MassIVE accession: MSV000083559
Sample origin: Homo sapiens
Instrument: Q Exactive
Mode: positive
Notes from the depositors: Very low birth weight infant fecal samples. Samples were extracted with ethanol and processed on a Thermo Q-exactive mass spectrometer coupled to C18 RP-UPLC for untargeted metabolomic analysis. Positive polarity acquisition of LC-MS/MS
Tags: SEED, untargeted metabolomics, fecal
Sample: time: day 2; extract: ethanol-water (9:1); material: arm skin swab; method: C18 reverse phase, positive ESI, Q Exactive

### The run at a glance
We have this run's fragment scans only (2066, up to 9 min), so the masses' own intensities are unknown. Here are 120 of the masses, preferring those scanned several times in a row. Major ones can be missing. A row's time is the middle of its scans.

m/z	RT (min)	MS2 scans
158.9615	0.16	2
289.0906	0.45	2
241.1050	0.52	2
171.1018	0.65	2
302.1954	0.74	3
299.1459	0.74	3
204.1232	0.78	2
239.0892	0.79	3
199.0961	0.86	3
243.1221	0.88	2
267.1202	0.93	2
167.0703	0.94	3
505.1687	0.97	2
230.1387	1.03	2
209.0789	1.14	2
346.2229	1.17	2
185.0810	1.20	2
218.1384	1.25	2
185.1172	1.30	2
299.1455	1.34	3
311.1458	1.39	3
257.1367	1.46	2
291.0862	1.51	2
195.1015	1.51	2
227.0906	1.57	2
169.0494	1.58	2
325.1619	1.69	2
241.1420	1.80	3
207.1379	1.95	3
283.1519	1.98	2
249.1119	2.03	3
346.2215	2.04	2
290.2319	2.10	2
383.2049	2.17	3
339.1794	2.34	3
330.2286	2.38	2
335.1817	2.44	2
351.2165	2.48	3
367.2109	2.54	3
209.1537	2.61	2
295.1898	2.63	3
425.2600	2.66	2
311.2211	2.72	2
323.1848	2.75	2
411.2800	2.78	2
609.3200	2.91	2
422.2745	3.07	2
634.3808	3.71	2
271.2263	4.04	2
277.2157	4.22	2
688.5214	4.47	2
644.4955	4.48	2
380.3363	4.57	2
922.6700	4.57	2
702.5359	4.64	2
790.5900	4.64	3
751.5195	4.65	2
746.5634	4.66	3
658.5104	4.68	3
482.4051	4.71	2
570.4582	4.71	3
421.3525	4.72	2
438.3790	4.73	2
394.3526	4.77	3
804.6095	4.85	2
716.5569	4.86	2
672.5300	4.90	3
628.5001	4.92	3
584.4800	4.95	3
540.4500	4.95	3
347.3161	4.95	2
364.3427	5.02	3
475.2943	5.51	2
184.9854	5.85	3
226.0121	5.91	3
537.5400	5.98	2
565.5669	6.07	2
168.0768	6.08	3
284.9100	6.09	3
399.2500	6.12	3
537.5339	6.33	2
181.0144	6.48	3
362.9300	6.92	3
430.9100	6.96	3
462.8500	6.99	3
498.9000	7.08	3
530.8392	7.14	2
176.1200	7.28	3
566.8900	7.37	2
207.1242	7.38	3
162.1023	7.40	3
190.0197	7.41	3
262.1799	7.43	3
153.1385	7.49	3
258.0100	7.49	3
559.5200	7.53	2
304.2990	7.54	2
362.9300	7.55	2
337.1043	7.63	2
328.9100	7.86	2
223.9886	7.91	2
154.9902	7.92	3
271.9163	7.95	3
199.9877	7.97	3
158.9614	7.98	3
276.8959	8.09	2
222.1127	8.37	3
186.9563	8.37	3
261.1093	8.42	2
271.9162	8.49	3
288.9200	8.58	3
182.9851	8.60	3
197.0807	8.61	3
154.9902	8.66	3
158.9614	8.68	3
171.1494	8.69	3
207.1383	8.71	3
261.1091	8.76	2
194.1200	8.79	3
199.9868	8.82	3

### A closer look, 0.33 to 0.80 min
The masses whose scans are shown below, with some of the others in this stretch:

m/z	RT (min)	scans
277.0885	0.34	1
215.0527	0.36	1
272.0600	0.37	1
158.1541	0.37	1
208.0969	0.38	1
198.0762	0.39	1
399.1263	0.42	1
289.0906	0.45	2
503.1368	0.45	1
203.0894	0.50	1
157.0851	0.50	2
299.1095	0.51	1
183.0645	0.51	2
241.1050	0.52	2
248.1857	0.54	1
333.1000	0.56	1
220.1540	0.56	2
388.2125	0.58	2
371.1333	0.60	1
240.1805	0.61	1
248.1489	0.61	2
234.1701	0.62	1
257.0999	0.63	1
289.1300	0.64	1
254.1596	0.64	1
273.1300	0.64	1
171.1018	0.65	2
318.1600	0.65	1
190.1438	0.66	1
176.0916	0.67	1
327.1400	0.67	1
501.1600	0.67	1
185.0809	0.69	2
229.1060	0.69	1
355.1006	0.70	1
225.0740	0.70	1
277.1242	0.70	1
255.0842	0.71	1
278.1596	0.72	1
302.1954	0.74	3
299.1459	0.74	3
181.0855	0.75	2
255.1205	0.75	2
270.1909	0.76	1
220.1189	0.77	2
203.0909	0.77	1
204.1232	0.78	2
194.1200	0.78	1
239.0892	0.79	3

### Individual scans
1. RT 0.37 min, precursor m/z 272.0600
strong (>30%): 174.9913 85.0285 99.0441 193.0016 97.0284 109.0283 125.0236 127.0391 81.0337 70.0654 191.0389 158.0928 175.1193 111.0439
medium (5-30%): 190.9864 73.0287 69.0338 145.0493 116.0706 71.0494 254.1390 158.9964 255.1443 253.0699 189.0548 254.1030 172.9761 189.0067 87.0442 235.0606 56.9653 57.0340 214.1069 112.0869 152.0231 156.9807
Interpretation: Small ions: 125.0236 C6H5O3+, 116.0706 C5H10NO2+, 87.0442 C4H7O2+, 85.0285 C4H5O2+, 73.0287 C3H5O2+, 70.0654 C4H8N+, 69.0338 C4H5O+, 57.0340 C3H5O+. Often a marker: 70.0654 (proline immonium); isomers are possible. No formula scored well. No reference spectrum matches.

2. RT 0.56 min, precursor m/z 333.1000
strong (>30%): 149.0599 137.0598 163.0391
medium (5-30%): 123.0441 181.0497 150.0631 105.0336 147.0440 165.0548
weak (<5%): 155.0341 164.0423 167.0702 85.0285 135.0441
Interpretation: Tentative formulas, best first: C16H18N2O4P+, score 0.85. If right, neutral C16H17N2O4P, [M+H]+. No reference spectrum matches.

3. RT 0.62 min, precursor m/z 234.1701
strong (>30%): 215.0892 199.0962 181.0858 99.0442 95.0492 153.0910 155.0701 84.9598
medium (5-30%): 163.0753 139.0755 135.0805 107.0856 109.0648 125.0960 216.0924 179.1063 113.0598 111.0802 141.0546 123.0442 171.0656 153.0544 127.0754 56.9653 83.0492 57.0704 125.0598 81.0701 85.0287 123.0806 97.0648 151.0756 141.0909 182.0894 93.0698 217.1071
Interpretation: Ion C11H24NO4+, likely [M+NH4]+ of C11H20O4; structure open.

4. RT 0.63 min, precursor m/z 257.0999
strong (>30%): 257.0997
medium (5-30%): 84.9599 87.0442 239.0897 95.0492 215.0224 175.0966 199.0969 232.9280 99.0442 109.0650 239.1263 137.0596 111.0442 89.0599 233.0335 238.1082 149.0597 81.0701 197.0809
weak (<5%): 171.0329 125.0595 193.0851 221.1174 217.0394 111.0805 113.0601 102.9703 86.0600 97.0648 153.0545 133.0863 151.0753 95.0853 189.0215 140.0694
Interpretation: Ion formula C10H18NaO6+; adduct and structure open. Another ion of the same compound would help confirm this.
Peak formulas, by exact mass: 257.0997 C10H18NaO6+ precursor; 239.0897 C10H16NaO5+; 199.0969 C10H15O4+; 197.0809 C10H13O4+; 175.0966 C8H15O4+; 153.0545 C8H9O3+; 151.0753 C9H11O2+; 149.0597 C9H9O2+; 137.0596 C8H9O2+; 133.0863 C6H13O3+; 125.0595 C7H9O2+; 113.0601 C6H9O2+; 111.0805 C7H11O+; 111.0442 C6H7O2+; 109.0650 C7H9O+; 99.0442 C5H7O2+; 97.0648 C6H9O+; 95.0853 C7H11+; 95.0492 C6H7O+; 89.0599 C4H9O2+; 87.0442 C4H7O2+; 81.0701 C6H9+

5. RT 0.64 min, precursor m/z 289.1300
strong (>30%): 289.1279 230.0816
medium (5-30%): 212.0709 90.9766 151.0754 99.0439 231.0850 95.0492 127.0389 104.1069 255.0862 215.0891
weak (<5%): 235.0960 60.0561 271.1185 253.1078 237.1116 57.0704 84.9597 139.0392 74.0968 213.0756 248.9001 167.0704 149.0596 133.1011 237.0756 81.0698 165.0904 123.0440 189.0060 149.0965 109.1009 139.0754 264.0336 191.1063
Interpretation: Ion formula C14H17N4O3+; adduct and structure open. A better scan would help confirm this.
Peak formulas, by exact mass: 289.1279 C14H17N4O3+ precursor; 271.1185 C14H15N4O2+; 255.0862 C13H11N4O2+; 253.1078 C14H13N4O+; 237.0756 C13H9N4O+; 230.0816 C13H12NO3+; 212.0709 C13H10NO2+; 191.1063 C12H15O2+; 167.0704 C9H11O3+; 165.0904 C10H13O2+; 151.0754 C9H11O2+; 149.0965 C10H13O+; 149.0596 C9H9O2+; 139.0754 C8H11O2+; 139.0392 C7H7O3+; 133.1011 C10H13+; 127.0389 C6H7O3+; 123.0440 C7H7O2+; 109.1009 C8H13+; 99.0439 C5H7O2+; 95.0492 C6H7O+; 81.0698 C6H9+; 74.0968 C4H12N+; 57.0704 C4H9+

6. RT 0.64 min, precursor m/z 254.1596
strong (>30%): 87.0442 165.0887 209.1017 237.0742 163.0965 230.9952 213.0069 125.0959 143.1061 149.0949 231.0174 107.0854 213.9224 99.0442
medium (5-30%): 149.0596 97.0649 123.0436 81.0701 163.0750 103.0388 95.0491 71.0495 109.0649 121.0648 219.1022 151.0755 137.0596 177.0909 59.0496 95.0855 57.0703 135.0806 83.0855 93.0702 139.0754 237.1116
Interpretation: Tentative composition C10H24NO6+.
Peak formulas, by exact mass: 209.1017 C8H17O6+; 163.0965 C7H15O4+; 151.0755 C9H11O2+; 143.1061 C8H15O2+; 139.0754 C8H11O2+; 137.0596 C8H9O2+; 123.0436 C7H7O2+; 121.0648 C8H9O+; 109.0649 C7H9O+; 107.0854 C8H11+; 103.0388 C4H7O3+; 99.0442 C5H7O2+; 97.0649 C6H9O+; 95.0855 C7H11+; 95.0491 C6H7O+; 93.0702 C7H9+; 87.0442 C4H7O2+; 83.0855 C6H11+; 81.0701 C6H9+; 71.0495 C4H7O+; 59.0496 C3H7O+; 57.0703 C4H9+

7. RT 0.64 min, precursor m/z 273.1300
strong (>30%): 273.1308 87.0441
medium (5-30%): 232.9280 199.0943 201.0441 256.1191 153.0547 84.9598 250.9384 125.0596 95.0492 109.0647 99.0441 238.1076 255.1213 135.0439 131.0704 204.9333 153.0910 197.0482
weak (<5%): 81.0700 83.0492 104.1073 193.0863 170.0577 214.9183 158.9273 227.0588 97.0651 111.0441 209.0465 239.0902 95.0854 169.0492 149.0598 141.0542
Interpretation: Tentative composition C11H22NaO6+.
Peak formulas, by exact mass: 273.1308 C11H22NaO6+ precursor; 255.1213 C11H20NaO5+; 199.0943 C8H16NaO4+; 153.0910 C9H13O2+; 153.0547 C8H9O3+; 149.0598 C9H9O2+; 141.0542 C7H9O3+; 135.0439 C8H7O2+; 131.0704 C6H11O3+; 125.0596 C7H9O2+; 111.0441 C6H7O2+; 109.0647 C7H9O+; 99.0441 C5H7O2+; 97.0651 C6H9O+; 95.0854 C7H11+; 95.0492 C6H7O+; 87.0441 C4H7O2+; 83.0492 C5H7O+; 81.0700 C6H9+

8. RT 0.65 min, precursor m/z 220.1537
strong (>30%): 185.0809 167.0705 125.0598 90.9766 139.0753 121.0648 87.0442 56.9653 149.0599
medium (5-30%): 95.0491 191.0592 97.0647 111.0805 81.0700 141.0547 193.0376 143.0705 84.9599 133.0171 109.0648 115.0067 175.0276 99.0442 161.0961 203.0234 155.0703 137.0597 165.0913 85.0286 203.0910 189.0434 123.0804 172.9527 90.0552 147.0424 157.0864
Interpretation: Tentative composition C10H22NO4+. Some main peaks are unassigned, so the spectrum may be mixed.

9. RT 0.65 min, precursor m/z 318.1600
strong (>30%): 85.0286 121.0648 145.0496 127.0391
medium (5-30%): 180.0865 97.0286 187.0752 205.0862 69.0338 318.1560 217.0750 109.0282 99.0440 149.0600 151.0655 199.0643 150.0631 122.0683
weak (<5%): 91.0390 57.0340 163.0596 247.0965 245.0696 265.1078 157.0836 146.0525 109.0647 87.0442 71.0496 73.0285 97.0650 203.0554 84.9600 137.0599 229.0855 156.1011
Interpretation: Small ions: 85.0286 C4H5O2+, 69.0338 C4H5O+. No formula scored well. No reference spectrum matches.

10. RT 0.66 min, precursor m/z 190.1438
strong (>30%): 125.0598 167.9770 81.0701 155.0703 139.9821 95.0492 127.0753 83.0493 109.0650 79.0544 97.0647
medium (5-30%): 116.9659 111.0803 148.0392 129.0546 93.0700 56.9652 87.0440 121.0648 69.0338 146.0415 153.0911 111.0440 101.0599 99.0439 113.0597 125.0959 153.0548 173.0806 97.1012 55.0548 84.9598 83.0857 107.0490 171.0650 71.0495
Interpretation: Ion C9H20NO3+, likely [M+NH4]+ of C9H16O3; structure open.

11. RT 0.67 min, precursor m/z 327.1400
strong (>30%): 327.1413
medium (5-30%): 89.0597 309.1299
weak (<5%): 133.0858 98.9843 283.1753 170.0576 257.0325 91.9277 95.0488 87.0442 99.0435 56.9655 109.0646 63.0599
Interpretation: Precursor loses H2O to 309.1299. Tentative formulas, best first: C14H24NaO7+, score 0.60; C11H23N2O9+, score 0.40. If right, neutral C14H24O7, [M+Na]+. Under C14H24NaO7+: assigned ions: 309.1299 C14H22NaO6+, 133.0858 C6H13O3+, 109.0646 C7H9O+, 99.0435 C5H7O2+, 95.0488 C6H7O+, 89.0597 C4H9O2+, 87.0442 C4H7O2+. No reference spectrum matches.

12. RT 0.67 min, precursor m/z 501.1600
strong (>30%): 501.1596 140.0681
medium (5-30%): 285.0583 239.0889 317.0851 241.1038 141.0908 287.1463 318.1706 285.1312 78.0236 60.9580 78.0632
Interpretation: Tentative composition C20H30NaO13+. A better scan would help confirm this.

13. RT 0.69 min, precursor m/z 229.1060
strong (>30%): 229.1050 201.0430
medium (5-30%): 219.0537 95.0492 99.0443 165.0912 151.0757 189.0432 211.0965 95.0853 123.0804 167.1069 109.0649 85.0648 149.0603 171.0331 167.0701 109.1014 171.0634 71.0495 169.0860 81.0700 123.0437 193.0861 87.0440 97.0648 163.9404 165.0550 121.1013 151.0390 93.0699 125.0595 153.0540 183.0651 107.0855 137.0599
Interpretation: Ion C9H18NaO5+, likely [M+Na]+ of C9H18O5; structure open. A better scan would help confirm this.
Peak formulas, by exact mass: 229.1050 C9H18NaO5+ precursor; 171.0634 C6H12NaO4+; 169.0860 C9H13O3+; 151.0757 C9H11O2+; 137.0599 C8H9O2+; 125.0595 C7H9O2+; 123.0437 C7H7O2+; 109.1014 C8H13+; 109.0649 C7H9O+; 107.0855 C8H11+; 99.0443 C5H7O2+; 97.0648 C6H9O+; 95.0853 C7H11+; 95.0492 C6H7O+; 93.0699 C7H9+; 87.0440 C4H7O2+; 85.0648 C5H9O+; 81.0700 C6H9+; 71.0495 C4H7O+

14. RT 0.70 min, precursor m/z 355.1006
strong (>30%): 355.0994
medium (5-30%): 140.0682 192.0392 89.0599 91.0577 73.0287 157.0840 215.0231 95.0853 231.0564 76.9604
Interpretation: Ion formula C14H20NaO9+; adduct and structure open. Likely class: Organooxygen compounds. A better scan would help confirm this.
Peak formulas, by exact mass: 355.0994 C14H20NaO9+ precursor; 192.0392 C8H9NaO4+•; 157.0840 C6H14NaO3+; 95.0853 C7H11+; 89.0599 C4H9O2+; 73.0287 C3H5O2+

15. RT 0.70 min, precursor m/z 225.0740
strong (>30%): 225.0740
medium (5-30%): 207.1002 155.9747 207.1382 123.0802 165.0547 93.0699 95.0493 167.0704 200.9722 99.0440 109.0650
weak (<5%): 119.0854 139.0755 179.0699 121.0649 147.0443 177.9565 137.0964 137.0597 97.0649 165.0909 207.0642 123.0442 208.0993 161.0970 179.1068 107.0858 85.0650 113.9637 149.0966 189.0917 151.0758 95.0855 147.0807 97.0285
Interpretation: Tentative composition C9H14NaO5+.
Peak formulas, by exact mass: 225.0740 C9H14NaO5+ precursor; 167.0704 C9H11O3+; 165.0547 C9H9O3+; 151.0758 C9H11O2+; 147.0443 C9H7O2+; 139.0755 C8H11O2+; 137.0597 C8H9O2+; 123.0442 C7H7O2+; 121.0649 C8H9O+; 109.0650 C7H9O+; 107.0858 C8H11+; 99.0440 C5H7O2+; 97.0649 C6H9O+; 97.0285 C5H5O2+; 95.0855 C7H11+; 95.0493 C6H7O+; 93.0699 C7H9+; 85.0650 C5H9O+

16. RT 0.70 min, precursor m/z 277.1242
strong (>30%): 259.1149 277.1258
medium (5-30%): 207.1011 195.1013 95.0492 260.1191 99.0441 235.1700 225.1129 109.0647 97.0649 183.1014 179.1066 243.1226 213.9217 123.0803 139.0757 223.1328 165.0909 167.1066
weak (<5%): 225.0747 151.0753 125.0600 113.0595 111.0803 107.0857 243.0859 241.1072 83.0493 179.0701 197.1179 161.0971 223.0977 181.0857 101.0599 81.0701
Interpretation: Tentative composition C10H22NaO7+. A better scan would help confirm this.
Peak formulas, by exact mass: 277.1258 C10H22NaO7+ precursor; 259.1149 C10H20NaO6+; 183.1014 C10H15O3+; 151.0753 C9H11O2+; 139.0757 C8H11O2+; 125.0600 C7H9O2+; 113.0595 C6H9O2+; 111.0803 C7H11O+; 109.0647 C7H9O+; 107.0857 C8H11+; 99.0441 C5H7O2+; 97.0649 C6H9O+; 95.0492 C6H7O+

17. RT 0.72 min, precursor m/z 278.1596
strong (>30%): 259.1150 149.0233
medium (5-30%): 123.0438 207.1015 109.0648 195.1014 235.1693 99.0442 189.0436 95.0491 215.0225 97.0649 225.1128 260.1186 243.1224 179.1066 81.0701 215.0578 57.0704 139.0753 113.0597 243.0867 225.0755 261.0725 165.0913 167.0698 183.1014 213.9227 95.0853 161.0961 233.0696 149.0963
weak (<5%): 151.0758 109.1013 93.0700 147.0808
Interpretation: Ion C12H24NO6+, likely [M+NH4]+ of C12H20O6; structure open. A better scan would help confirm this.
Peak formulas, by exact mass: 243.1224 C12H19O5+; 225.1128 C12H17O4+; 207.1015 C12H15O3+; 195.1014 C11H15O3+; 183.1014 C10H15O3+; 179.1066 C11H15O2+; 167.0698 C9H11O3+; 165.0913 C10H13O2+; 161.0961 C11H13O+; 151.0758 C9H11O2+; 149.0963 C10H13O+; 149.0233 C8H5O3+; 147.0808 C10H11O+; 139.0753 C8H11O2+; 123.0438 C7H7O2+; 113.0597 C6H9O2+; 109.1013 C8H13+; 109.0648 C7H9O+; 99.0442 C5H7O2+; 97.0649 C6H9O+; 95.0853 C7H11+; 95.0491 C6H7O+; 93.0700 C7H9+; 81.0701 C6H9+; 57.0704 C4H9+

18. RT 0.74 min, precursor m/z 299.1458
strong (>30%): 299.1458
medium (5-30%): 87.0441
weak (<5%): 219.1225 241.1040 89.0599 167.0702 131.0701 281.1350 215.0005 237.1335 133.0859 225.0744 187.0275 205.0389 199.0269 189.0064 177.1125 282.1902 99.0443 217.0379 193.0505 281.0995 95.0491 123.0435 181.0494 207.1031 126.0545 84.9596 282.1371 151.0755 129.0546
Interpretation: Tentative composition C13H24NaO6+. A better scan would help confirm this.
Peak formulas, by exact mass: 299.1458 C13H24NaO6+ precursor; 281.1350 C13H22NaO5+; 241.1040 C10H18NaO5+; 237.1335 C10H21O6+; 225.0744 C9H14NaO5+; 219.1225 C10H19O5+; 177.1125 C8H17O4+; 151.0755 C9H11O2+; 133.0859 C6H13O3+; 131.0701 C6H11O3+; 129.0546 C6H9O3+; 123.0435 C7H7O2+; 99.0443 C5H7O2+; 95.0491 C6H7O+; 89.0599 C4H9O2+; 87.0441 C4H7O2+

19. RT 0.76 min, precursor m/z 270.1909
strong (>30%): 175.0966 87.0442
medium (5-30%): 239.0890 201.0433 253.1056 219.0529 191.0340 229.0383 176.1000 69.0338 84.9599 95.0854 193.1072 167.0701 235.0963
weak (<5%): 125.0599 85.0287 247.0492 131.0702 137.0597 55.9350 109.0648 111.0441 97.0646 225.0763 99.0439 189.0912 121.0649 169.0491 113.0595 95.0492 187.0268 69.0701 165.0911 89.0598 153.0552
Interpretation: Tentative composition C11H28NO6+.
Peak formulas, by exact mass: 193.1072 C8H17O5+; 175.0966 C8H15O4+; 125.0599 C7H9O2+; 95.0854 C7H11+; 87.0442 C4H7O2+; 85.0287 C4H5O2+; 69.0338 C4H5O+

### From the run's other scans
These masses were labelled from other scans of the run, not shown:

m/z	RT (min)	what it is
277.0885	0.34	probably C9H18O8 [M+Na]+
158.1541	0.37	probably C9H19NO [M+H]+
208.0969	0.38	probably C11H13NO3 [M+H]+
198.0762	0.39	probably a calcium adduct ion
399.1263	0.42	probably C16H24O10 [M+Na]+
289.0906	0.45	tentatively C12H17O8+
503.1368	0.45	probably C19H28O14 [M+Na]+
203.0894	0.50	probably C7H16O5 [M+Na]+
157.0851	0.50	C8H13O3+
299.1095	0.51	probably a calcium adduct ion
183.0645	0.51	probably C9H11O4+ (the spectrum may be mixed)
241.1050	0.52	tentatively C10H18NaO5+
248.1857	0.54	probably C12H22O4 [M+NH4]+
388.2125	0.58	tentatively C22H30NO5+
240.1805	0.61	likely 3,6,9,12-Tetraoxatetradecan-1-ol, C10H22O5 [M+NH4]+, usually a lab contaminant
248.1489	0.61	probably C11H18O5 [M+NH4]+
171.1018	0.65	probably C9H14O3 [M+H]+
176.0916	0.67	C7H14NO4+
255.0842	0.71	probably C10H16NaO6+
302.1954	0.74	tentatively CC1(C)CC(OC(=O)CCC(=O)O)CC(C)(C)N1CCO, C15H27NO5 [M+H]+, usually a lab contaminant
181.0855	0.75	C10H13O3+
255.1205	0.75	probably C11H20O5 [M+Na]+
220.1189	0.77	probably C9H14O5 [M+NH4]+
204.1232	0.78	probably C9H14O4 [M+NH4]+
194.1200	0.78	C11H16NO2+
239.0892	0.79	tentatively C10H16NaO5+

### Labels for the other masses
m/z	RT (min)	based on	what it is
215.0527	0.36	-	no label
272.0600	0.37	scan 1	no label
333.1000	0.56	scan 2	no label
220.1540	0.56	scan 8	tentatively C10H22NO4+ (the spectrum may be mixed)
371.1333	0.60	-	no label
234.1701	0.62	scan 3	probably C11H20O4 [M+NH4]+
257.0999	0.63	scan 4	probably C10H18NaO6+
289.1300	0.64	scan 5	probably C14H17N4O3+
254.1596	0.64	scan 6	tentatively C10H24NO6+
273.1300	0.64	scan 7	tentatively C11H22NaO6+
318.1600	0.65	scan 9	no label
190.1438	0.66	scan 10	probably C9H16O3 [M+NH4]+
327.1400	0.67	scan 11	no label
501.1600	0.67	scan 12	tentatively C20H30NaO13+
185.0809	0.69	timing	probably [M+H-H2O]+ of the molecule that gives 220.1189 (C9H14O5)
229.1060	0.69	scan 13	probably C9H18O5 [M+Na]+
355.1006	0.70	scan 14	probably C14H20NaO9+
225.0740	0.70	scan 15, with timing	probably [M+Na]+ of the molecule that gives 220.1189 (C9H14O5)
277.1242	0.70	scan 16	tentatively C10H22NaO7+
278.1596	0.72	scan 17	probably C12H20O6 [M+NH4]+
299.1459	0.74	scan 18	tentatively C13H24NaO6+
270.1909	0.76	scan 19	tentatively C11H28NO6+
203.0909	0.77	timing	probably [M+H]+ of the molecule that gives 220.1189 (C9H14O5)

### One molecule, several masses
- At 0.77 min, 4 masses probably come from one molecule, C9H14O5: 220.1189 [M+NH4]+, 203.0909 [M+H]+, 225.0740 [M+Na]+ and 185.0809 [M+H-H2O]+.